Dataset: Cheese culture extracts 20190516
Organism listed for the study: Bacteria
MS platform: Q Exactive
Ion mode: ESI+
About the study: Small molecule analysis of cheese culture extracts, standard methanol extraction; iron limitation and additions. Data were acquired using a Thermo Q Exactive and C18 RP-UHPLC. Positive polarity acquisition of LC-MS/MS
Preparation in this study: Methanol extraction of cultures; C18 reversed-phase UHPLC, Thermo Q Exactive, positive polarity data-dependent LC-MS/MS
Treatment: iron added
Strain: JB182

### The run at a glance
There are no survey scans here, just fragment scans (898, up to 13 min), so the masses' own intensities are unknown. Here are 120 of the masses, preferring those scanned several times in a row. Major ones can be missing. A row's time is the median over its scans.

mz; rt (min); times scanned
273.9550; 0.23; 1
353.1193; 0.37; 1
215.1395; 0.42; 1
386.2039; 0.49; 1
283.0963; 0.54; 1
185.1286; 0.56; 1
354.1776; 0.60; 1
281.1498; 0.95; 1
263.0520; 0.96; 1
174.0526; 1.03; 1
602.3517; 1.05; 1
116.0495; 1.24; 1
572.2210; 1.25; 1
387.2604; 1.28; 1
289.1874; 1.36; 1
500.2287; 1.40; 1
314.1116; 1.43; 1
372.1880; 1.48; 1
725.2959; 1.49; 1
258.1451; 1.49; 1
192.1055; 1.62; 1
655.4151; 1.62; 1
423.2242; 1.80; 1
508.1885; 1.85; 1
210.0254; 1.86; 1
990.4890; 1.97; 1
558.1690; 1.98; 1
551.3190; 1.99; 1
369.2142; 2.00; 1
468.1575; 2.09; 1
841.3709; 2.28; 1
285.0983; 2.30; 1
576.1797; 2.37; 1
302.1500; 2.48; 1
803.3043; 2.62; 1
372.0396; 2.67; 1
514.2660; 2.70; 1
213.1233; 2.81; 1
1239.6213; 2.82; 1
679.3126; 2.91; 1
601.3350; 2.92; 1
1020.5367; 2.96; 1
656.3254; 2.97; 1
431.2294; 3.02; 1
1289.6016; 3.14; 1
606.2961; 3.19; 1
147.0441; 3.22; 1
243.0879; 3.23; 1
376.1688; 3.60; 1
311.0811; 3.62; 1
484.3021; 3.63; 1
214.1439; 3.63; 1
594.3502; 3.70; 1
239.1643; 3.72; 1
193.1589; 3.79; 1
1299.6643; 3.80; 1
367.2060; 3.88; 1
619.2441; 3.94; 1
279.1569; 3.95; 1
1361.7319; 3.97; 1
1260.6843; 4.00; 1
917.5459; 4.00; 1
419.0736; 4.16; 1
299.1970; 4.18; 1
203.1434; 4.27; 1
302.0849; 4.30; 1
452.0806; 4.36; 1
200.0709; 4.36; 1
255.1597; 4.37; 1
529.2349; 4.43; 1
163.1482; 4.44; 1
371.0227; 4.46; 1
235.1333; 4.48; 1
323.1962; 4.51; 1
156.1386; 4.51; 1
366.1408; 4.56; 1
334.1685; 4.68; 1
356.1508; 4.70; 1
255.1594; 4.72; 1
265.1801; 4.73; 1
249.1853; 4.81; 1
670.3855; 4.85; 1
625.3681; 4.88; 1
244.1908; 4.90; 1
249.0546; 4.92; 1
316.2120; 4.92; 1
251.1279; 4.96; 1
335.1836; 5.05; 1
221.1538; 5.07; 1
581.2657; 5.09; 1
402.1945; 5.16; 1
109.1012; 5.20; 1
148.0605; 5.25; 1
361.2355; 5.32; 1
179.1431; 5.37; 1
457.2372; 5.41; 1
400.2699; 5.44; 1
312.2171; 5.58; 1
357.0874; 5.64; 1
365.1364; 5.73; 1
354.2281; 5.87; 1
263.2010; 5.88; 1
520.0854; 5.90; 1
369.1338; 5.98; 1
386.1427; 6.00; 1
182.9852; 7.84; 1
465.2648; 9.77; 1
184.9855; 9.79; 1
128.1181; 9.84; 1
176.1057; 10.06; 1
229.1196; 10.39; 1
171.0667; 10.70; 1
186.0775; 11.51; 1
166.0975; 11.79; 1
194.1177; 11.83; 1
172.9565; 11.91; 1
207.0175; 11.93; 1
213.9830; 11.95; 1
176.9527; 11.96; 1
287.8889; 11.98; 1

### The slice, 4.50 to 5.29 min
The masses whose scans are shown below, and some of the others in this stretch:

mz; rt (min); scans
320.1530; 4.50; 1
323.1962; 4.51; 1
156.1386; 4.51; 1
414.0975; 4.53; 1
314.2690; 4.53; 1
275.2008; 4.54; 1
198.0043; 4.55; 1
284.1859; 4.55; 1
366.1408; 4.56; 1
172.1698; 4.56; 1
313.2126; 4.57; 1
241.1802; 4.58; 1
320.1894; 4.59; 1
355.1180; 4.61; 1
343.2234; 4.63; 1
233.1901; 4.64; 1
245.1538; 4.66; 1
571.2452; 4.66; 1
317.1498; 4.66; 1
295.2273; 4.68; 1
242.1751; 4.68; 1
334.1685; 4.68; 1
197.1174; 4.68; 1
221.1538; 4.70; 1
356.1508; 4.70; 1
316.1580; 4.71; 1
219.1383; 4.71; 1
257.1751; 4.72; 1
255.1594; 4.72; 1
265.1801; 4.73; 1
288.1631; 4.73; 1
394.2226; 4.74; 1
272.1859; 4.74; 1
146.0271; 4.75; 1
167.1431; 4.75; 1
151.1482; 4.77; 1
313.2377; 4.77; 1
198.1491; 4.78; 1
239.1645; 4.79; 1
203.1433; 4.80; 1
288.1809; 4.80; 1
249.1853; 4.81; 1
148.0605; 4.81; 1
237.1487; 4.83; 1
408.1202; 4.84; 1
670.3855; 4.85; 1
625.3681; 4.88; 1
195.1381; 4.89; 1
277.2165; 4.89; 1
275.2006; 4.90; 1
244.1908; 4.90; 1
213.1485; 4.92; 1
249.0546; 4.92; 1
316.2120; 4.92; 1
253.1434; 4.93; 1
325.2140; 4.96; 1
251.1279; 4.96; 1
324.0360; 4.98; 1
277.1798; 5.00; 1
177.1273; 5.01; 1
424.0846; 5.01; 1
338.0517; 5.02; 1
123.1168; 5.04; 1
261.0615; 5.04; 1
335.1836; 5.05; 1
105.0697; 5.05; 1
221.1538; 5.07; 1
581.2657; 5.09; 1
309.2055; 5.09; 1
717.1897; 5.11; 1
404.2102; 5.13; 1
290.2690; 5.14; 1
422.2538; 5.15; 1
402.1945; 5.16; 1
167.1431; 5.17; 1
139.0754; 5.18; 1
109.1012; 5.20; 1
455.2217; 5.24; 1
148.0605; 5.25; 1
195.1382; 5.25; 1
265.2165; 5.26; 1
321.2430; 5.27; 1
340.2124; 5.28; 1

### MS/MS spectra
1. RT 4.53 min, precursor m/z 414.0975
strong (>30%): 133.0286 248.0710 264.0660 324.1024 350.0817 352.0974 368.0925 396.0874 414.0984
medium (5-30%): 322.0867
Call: The ion is C24H16NO6+. Estimated probability 0.96.
Assigned peaks:
- 133.0286: C8H5O2+
- 248.0710: C16H10NO2+
- 264.0660: C16H10NO3+
- 322.0867: C22H12NO2+
- 324.1024: C22H14NO2+
- 350.0817: C23H12NO3+
- 352.0974: C23H14NO3+
- 368.0925: C23H14NO4+
- 396.0874: C24H14NO5+
- 414.0984: precursor

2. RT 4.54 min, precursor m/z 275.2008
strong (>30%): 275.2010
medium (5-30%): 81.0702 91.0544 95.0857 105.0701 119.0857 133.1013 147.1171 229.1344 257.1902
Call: The ion is C18H27O2+. Estimated probability 1.00. Likely class: Fatty Acyls.
Assigned peaks:
- 81.0702: C6H9+
- 91.0544: C7H7+
- 95.0857: C7H11+
- 105.0701: C8H9+
- 119.0857: C9H11+
- 133.1013: C10H13+
- 147.1171: C11H15+
- 257.1902: C18H25O+
- 275.2010: precursor

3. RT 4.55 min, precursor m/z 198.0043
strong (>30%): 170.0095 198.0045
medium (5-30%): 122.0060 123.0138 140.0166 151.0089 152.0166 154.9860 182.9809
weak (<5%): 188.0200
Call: The ion is C8H8NOS2+. Estimated probability 0.98.
Assigned peaks:
- 122.0060: C6H4NS+
- 123.0138: C6H5NS+•
- 140.0166: C6H6NOS+
- 151.0089: C7H5NOS+•
- 152.0166: C7H6NOS+
- 154.9860: C6H5NS2+•
- 170.0095: C7H8NS2+
- 182.9809: C7H5NOS2+•
- 198.0045: precursor

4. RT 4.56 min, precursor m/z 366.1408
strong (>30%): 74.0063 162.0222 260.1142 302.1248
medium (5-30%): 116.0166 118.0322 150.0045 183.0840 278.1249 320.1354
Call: C15H28NO5S2+; most likely C15H27NO5S2 as [M+H]+. No structure assigned. Estimated probability 0.97. Likely class: Carboxylic acids and derivatives.
Possible structures for C15H27NO5S2 [M+H]+ (probability):
- 0.18 CC(=O)NC(CSSCCCCCCCCCC(=O)O)C(=O)O (in silico)
- 0.82 not listed
Assigned peaks:
- 74.0063: C2H4NS+
- 116.0166: C4H6NOS+
- 118.0322: C4H8NOS+
- 150.0045: C4H8NOS2+
- 162.0222: C5H8NO3S+
- 183.0840: C10H15OS+
- 260.1142: C12H22NOS2+
- 278.1249: C12H24NO2S2+
- 302.1248: C14H24NO2S2+
- 320.1354: C14H26NO3S2+

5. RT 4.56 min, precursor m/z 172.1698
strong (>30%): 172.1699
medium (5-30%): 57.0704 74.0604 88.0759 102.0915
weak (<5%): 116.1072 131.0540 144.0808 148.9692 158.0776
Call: C10H22NO+; most likely C10H21NO as [M+H]+. No structure assigned. Estimated probability 0.95. Likely class: Fatty Acyls.
Possible structures for C10H21NO [M+H]+ (probability):
- 0.56 Decanamide, CCCCCCCCCC(N)=O
- 0.44 not listed
Assigned peaks:
- 57.0704: C4H9+
- 74.0604: C3H8NO+
- 88.0759: C4H10NO+
- 102.0915: C5H12NO+
- 116.1072: C6H14NO+
- 172.1699: precursor

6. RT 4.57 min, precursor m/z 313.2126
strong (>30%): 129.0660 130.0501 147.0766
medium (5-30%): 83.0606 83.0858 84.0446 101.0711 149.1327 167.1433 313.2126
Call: The ion is C16H29N2O4+. Estimated probability 1.00. Likely class: Carboxylic acids and derivatives.
Assigned peaks:
- 83.0606: C4H7N2+
- 83.0858: C6H11+
- 84.0446: C4H6NO+
- 101.0711: C4H9N2O+
- 129.0660: C5H9N2O2+
- 130.0501: C5H8NO3+
- 147.0766: C5H11N2O3+
- 149.1327: C11H17+
- 167.1433: C11H19O+
- 313.2126: precursor

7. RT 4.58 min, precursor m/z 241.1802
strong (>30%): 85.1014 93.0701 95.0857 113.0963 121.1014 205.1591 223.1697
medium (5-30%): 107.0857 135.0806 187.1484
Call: The ion is C14H25O3+. Estimated probability 0.99.
Assigned peaks:
- 85.1014: C6H13+
- 93.0701: C7H9+
- 95.0857: C7H11+
- 107.0857: C8H11+
- 113.0963: C7H13O+
- 121.1014: C9H13+
- 187.1484: C14H19+
- 205.1591: C14H21O+
- 223.1697: C14H23O2+

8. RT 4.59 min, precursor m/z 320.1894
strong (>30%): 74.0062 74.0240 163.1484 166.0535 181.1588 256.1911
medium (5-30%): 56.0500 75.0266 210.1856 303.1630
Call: C15H30NO4S+; most likely C15H29NO4S as [M+H]+. No structure assigned. Estimated probability 0.95. Likely class: Carboxylic acids and derivatives.
Possible structures for C15H29NO4S [M+H]+ (probability):
- 0.12 2-(decanoylamino)-4-methylsulfinylbutanoic acid, CCCCCCCCCC(=O)NC(CCS(C)=O)C(=O)O (in silico)
- 0.88 not listed
Assigned peaks:
- 56.0500: C3H6N+
- 74.0062: C2H4NS+
- 74.0240: C2H4NO2+
- 75.0266: C3H7S+
- 163.1484: C12H19+
- 166.0535: C5H12NO3S+
- 181.1588: C12H21O+
- 210.1856: C13H24NO+
- 256.1911: C14H26NO3+
- 303.1630: C15H27O4S+

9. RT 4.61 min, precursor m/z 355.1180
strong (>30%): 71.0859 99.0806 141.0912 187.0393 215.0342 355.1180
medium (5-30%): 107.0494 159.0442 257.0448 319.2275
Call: C20H19O6+; most likely C20H18O6 as [M+H]+. No structure assigned. Estimated probability 0.79.
Assigned peaks:
- 71.0859: C5H11+
- 99.0806: C6H11O+
- 107.0494: C7H7O+
- 141.0912: C8H13O2+
- 159.0442: C10H7O2+
- 187.0393: C11H7O3+
- 215.0342: C12H7O4+
- 257.0448: C14H9O5+
- 355.1180: precursor

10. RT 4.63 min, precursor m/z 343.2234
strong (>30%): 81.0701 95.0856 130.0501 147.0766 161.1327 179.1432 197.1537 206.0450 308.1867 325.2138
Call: C17H31N2O5+; most likely C17H30N2O5 as [M+H]+. No structure assigned. Estimated probability 0.92. Likely class: Carboxylic acids and derivatives.
Assigned peaks:
- 81.0701: C6H9+
- 95.0856: C7H11+
- 130.0501: C5H8NO3+
- 147.0766: C5H11N2O3+
- 161.1327: C12H17+
- 179.1432: C12H19O+
- 197.1537: C12H21O2+
- 308.1867: C17H26NO4+
- 325.2138: C17H29N2O4+

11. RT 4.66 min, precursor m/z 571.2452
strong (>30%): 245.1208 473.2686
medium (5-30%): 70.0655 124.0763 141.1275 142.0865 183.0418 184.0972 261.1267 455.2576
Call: Neutral losses: H3PO4 to 473.2686. Small ions: 142.0865 C7H12NO2+, 141.1275 C9H17O+, 124.0763 C7H10NO+, 70.0655 C4H8N+. Candidate ion formulas, none certain: C23H44N2O10PS+ 0.17. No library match.

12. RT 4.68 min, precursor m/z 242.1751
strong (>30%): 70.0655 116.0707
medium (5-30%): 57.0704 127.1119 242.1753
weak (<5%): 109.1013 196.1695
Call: C13H24NO3+; most likely C13H23NO3 as [M+H]+. No structure assigned. Estimated probability 0.97. Likely class: Carboxylic acids and derivatives.
Possible structures for C13H23NO3 [M+H]+ (probability):
- 0.12 CC(C)CCCCC(=O)N1CCCC1C(=O)O (in silico)
- 0.03 CCC(C)CCCC(=O)N1CCCC1C(=O)O (in silico)
- 0.85 not listed
Assigned peaks:
- 57.0704: C4H9+
- 70.0655: C4H8N+
- 116.0707: C5H10NO2+
- 127.1119: C8H15O+
- 242.1753: precursor

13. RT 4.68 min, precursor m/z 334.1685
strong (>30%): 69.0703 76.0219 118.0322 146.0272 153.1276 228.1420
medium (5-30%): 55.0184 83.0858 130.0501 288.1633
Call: C15H28NO5S+; most likely C15H27NO5S as [M+H]+. No structure assigned. Estimated probability 0.99.
Possible structures for C15H27NO5S [M+H]+ (probability):
- 0.11 CCCCCCCC(CC(=O)O)SCC(NC(C)=O)C(=O)O (in silico)
- 0.04 CCCCCCCC(O)CC(=O)SCC(NC(C)=O)C(=O)O (in silico)
- 0.85 not listed
Assigned peaks:
- 55.0184: C3H3O+
- 69.0703: C5H9+
- 76.0219: C2H6NS+
- 83.0858: C6H11+
- 118.0322: C4H8NOS+
- 130.0501: C5H8NO3+
- 146.0272: C5H8NO2S+
- 153.1276: C10H17O+
- 228.1420: C12H22NOS+
- 288.1633: C14H26NO3S+

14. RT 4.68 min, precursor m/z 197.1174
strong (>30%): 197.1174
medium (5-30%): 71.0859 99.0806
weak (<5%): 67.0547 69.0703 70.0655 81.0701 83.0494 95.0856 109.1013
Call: The ion is best explained as C11H17O3+.
Assigned peaks:
- 67.0547: C5H7+
- 69.0703: C5H9+
- 71.0859: C5H11+
- 81.0701: C6H9+
- 83.0494: C5H7O+
- 95.0856: C7H11+
- 99.0806: C6H11O+
- 109.1013: C8H13+
- 197.1174: precursor

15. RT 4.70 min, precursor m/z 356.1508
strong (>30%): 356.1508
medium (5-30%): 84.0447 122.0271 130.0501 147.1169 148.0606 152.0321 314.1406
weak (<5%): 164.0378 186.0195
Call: Elutes with scan 13, and the two masses fit one molecule, C15H27NO5S, as [M+H]+ there and [M+Na]+ here. The ion is then C15H27NNaO5S+.
Assigned peaks:
- 84.0447: C4H6NO+
- 122.0271: C3H8NO2S+
- 130.0501: C5H8NO3+
- 147.1169: C11H15+
- 148.0606: C5H10NO4+
- 152.0321: C5H7NNaO3+
- 164.0378: C5H10NO3S+
- 314.1406: C13H25NNaO4S+
- 356.1508: precursor

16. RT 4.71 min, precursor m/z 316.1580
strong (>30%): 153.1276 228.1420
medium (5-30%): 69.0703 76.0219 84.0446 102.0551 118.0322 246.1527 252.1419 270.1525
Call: Appears at about the same time as scan 13, and the two masses fit one molecule, C15H27NO5S, as [M+H]+ there and [M+H-H2O]+ here. That would make the ion C15H26NO4S+.
Assigned peaks:
- 69.0703: C5H9+
- 76.0219: C2H6NS+
- 84.0446: C4H6NO+
- 102.0551: C4H8NO2+
- 118.0322: C4H8NOS+
- 153.1276: C10H17O+
- 228.1420: C12H22NOS+
- 246.1527: C12H24NO2S+
- 252.1419: C14H22NOS+
- 270.1525: C14H24NO2S+

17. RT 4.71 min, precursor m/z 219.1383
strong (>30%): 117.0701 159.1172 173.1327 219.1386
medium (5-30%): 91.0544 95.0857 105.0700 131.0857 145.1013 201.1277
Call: The ion is C14H19O2+. Estimated probability 1.00.
Assigned peaks:
- 91.0544: C7H7+
- 95.0857: C7H11+
- 105.0700: C8H9+
- 117.0701: C9H9+
- 131.0857: C10H11+
- 145.1013: C11H13+
- 159.1172: C12H15+
- 173.1327: C13H17+
- 201.1277: C14H17O+
- 219.1386: precursor

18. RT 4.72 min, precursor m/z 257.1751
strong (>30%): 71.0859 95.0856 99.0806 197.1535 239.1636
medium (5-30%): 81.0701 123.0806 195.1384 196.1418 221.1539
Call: The ion is C14H25O4+. Estimated probability 0.99.
Assigned peaks:
- 71.0859: C5H11+
- 81.0701: C6H9+
- 95.0856: C7H11+
- 99.0806: C6H11O+
- 123.0806: C8H11O+
- 195.1384: C12H19O2+
- 197.1535: C12H21O2+
- 221.1539: C14H21O2+
- 239.1636: C14H23O3+

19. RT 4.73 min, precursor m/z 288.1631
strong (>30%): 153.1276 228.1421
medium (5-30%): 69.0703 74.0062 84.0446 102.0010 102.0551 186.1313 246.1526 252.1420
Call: The ion is C14H26NO3S+. Estimated probability 0.99.
Assigned peaks:
- 69.0703: C5H9+
- 74.0062: C2H4NS+
- 84.0446: C4H6NO+
- 102.0010: C3H4NOS+
- 102.0551: C4H8NO2+
- 153.1276: C10H17O+
- 186.1313: C10H20NS+
- 228.1421: C12H22NOS+
- 246.1526: C12H24NO2S+
- 252.1420: C14H22NOS+

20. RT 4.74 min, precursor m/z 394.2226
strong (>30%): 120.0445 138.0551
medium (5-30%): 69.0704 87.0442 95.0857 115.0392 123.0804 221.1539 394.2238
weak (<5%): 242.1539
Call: C21H32NO6+; most likely C21H31NO6 as [M+H]+. No structure assigned. Estimated probability 0.93.
Assigned peaks:
- 69.0704: C5H9+
- 87.0442: C4H7O2+
- 95.0857: C7H11+
- 115.0392: C5H7O3+
- 120.0445: C7H6NO+
- 123.0804: C8H11O+
- 138.0551: C7H8NO2+
- 221.1539: C14H21O2+
- 394.2238: precursor

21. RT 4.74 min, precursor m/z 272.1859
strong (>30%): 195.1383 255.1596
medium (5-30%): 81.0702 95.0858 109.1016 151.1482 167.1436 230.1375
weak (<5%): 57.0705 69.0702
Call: The ion is C14H26NO4+. Estimated probability 1.00.
Assigned peaks:
- 57.0705: C4H9+
- 69.0702: C5H9+
- 81.0702: C6H9+
- 95.0858: C7H11+
- 109.1016: C8H13+
- 151.1482: C11H19+
- 167.1436: C11H19O+
- 195.1383: C12H19O2+
- 255.1596: C14H23O4+

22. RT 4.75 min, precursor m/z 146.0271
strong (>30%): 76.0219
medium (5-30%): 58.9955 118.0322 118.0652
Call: The ion is C5H8NO2S+. Estimated probability 0.99.
Possible structures (probability):
- 0.17 N-acetyl-l-cysteine, CC(=O)NC(CS)C(=O)O as [M+H-H2O]+
- 0.05 2-methyl-4-(sulfanylmethyl)-4H-1,3-oxazol-5-one, CC1=NC(CS)C(=O)O1 as [M+H]+
- 0.78 not listed
Assigned peaks:
- 58.9955: C2H3S+
- 76.0219: C2H6NS+
- 118.0322: C4H8NOS+

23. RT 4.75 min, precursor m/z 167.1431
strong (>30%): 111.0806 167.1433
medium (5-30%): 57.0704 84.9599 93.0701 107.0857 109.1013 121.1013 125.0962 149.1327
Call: C11H19O+; most likely C11H18O as [M+H]+. No structure assigned. Estimated probability 0.93.
Assigned peaks:
- 57.0704: C4H9+
- 93.0701: C7H9+
- 107.0857: C8H11+
- 109.1013: C8H13+
- 111.0806: C7H11O+
- 121.1013: C9H13+
- 125.0962: C8H13O+
- 149.1327: C11H17+
- 167.1433: precursor

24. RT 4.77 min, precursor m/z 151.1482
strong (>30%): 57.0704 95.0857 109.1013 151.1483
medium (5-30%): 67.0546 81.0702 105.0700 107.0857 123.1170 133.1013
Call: The ion is C11H19+. Estimated probability 1.00.
Assigned peaks:
- 57.0704: C4H9+
- 67.0546: C5H7+
- 81.0702: C6H9+
- 95.0857: C7H11+
- 107.0857: C8H11+
- 109.1013: C8H13+
- 123.1170: C9H15+
- 151.1483: precursor

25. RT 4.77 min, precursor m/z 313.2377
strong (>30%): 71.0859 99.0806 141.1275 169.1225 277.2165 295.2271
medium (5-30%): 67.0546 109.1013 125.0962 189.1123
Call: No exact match. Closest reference: FA 18:2;O3 ([M+H-H2O]+ 311.2217), shifted by +2.0157 (+H2). Ion formula C18H33O4+. The link is tentative.
Assigned peaks:
- 67.0546: C5H7+
- 71.0859: C5H11+
- 99.0806: C6H11O+
- 109.1013: C8H13+
- 125.0962: C8H13O+
- 277.2165: C18H29O2+
- 295.2271: C18H31O3+

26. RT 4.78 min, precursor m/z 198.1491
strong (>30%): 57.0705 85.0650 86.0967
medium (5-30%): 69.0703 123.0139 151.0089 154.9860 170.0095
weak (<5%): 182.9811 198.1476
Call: The ion is C11H20NO2+. Estimated probability 1.00.
Assigned peaks:
- 57.0705: C4H9+
- 69.0703: C5H9+
- 85.0650: C5H9O+
- 86.0967: C5H12N+
- 198.1476: precursor

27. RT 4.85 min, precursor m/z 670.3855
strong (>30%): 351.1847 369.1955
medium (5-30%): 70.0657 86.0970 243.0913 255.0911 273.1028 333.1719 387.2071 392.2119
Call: Small ions: 86.0970 C5H12N+, 70.0657 C4H8N+. Formula: undetermined. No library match.

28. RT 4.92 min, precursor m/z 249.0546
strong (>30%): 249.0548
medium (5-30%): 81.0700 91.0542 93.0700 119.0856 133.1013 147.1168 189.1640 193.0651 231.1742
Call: Small ions: 93.0700 C7H9+, 91.0542 C7H7+, 81.0700 C6H9+. Possible markers: 91.0542 (benzyl or tropylium). Formula: undetermined. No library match.

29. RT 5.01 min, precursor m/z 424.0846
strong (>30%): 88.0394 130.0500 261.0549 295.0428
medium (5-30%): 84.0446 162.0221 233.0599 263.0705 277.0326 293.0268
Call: Ion formula probably C22H18NO6S+. Estimated probability 0.79. Likely class: Carboxylic acids and derivatives.
Assigned peaks:
- 84.0446: C4H6NO+
- 88.0394: C3H6NO2+
- 130.0500: C5H8NO3+
- 162.0221: C5H8NO3S+
- 233.0599: C16H9O2+
- 261.0549: C17H9O3+
- 263.0705: C17H11O3+
- 277.0326: C17H9O2S+
- 293.0268: C17H9O3S+
- 295.0428: C17H11O3S+

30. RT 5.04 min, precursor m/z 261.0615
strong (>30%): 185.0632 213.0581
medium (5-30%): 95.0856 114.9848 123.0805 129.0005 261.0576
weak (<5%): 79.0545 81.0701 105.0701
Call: Neutral losses: CH4S to 213.0581. Candidate ion formulas, none certain: C11H17O3S2+ 0.81. If C11H17O3S2+: fragment formulas: 213.0581 C10H13O3S+, 185.0632 C9H13O2S+, 129.0005 C5H5O2S+, 123.0805 C8H11O+, 114.9848 C4H3O2S+, 95.0856 C7H11+. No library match.

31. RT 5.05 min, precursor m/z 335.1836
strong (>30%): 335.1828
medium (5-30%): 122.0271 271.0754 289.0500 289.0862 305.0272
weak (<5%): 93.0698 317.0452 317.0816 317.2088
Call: Small ions: 93.0698 C7H9+. Formula: undetermined. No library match.

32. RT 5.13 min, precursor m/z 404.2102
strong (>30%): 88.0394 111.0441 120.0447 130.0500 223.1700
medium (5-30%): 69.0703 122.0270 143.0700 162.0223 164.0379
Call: Ion formula probably C19H34NO6S+. Estimated probability 0.55.
Assigned peaks:
- 69.0703: C5H9+
- 88.0394: C3H6NO2+
- 111.0441: C6H7O2+
- 120.0447: C7H6NO+
- 122.0270: C3H8NO2S+
- 130.0500: C5H8NO3+
- 143.0700: C7H11O3+
- 162.0223: C5H8NO3S+
- 164.0379: C5H10NO3S+
- 223.1700: C14H23O2+

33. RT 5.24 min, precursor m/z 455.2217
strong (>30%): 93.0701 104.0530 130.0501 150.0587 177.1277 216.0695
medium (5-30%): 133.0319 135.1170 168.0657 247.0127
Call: Candidate ion formulas, none certain: C22H35N2O6S+ 0.68. If C22H35N2O6S+: fragments: 216.0695 C9H14NO3S+, 177.1277 C12H17O+, 168.0657 C8H10NO3+, 150.0587 C5H12NO2S+, 135.1170 C10H15+, 133.0319 C5H9O2S+, 130.0501 C5H8NO3+, 104.0530 C4H10NS+, 93.0701 C7H9+. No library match.

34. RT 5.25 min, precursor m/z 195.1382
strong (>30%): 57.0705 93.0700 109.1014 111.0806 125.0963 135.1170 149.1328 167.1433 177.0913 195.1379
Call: The ion is C12H19O2+. Estimated probability 1.00.
Assigned peaks:
- 57.0705: C4H9+
- 93.0700: C7H9+
- 109.1014: C8H13+
- 111.0806: C7H11O+
- 125.0963: C8H13O+
- 135.1170: C10H15+
- 149.1328: C11H17+
- 167.1433: C11H19O+
- 195.1379: precursor

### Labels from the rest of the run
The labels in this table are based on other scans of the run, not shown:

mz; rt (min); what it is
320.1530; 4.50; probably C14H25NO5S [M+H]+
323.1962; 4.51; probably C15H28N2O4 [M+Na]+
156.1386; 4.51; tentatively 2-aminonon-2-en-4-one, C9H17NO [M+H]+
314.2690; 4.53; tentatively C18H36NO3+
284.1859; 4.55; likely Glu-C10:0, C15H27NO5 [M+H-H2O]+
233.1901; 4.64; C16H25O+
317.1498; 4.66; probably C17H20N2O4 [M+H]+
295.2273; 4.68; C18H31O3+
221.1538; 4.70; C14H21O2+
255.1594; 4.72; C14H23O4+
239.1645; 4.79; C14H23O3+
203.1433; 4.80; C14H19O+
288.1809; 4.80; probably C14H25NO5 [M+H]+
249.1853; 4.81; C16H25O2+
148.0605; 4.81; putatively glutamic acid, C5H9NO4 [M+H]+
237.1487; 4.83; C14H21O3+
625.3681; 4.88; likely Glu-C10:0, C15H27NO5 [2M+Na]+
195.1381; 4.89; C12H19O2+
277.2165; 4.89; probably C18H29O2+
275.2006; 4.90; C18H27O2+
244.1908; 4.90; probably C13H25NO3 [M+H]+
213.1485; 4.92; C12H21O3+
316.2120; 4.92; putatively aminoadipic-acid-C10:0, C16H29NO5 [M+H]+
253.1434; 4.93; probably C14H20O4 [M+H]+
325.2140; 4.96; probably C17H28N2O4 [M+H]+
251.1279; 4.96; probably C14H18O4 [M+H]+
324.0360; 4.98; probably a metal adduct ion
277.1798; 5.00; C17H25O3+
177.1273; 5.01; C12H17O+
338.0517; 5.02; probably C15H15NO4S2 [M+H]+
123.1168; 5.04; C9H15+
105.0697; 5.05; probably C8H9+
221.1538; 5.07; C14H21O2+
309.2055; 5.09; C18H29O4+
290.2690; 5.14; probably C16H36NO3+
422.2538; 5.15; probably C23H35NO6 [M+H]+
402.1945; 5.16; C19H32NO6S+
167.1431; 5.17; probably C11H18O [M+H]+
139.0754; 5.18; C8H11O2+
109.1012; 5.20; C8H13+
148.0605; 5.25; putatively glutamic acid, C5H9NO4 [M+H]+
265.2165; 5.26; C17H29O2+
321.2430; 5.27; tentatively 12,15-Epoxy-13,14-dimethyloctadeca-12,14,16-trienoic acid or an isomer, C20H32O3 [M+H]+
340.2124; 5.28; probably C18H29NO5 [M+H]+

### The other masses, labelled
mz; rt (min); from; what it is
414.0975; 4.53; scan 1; C24H16NO6+
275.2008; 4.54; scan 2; C18H27O2+
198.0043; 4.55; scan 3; C8H8NOS2+
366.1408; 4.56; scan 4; probably C15H27NO5S2 [M+H]+
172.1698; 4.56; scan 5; probably C10H21NO [M+H]+
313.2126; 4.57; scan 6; C16H29N2O4+
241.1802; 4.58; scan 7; C14H25O3+
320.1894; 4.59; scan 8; probably C15H29NO4S [M+H]+
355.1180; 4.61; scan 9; probably C20H18O6 [M+H]+
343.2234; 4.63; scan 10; probably C17H30N2O5 [M+H]+
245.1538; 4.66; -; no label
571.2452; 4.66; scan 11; no label
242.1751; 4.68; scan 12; probably C13H23NO3 [M+H]+
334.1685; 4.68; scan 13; probably C15H27NO5S [M+H]+
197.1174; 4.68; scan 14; C11H17O3+
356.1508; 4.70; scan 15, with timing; probably [M+Na]+ of the molecule that gives 334.1685 (C15H27NO5S)
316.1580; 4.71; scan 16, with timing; probably [M+H-H2O]+ of the molecule that gives 334.1685 (C15H27NO5S)
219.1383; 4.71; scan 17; C14H19O2+
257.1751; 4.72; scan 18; C14H25O4+
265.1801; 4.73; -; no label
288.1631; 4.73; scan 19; C14H26NO3S+
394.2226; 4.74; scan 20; probably C21H31NO6 [M+H]+
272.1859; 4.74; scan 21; C14H26NO4+
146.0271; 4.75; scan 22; C5H8NO2S+
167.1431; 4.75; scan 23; probably C11H18O [M+H]+
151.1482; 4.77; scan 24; C11H19+
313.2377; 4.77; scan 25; C18H33O4+
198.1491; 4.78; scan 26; C11H20NO2+
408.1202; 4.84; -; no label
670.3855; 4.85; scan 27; no label
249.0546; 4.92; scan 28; no label
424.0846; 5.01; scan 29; tentatively C22H18NO6S+
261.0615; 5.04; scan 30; no label
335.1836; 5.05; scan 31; no label
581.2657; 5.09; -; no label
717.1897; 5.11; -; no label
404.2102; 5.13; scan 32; tentatively C19H34NO6S+
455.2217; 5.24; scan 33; no label
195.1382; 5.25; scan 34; C12H19O2+

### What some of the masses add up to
- At 4.68 min, 3 masses probably come from one molecule, C15H27NO5S: 334.1685 [M+H]+, 356.1508 [M+Na]+ and 316.1580 [M+H-H2O]+.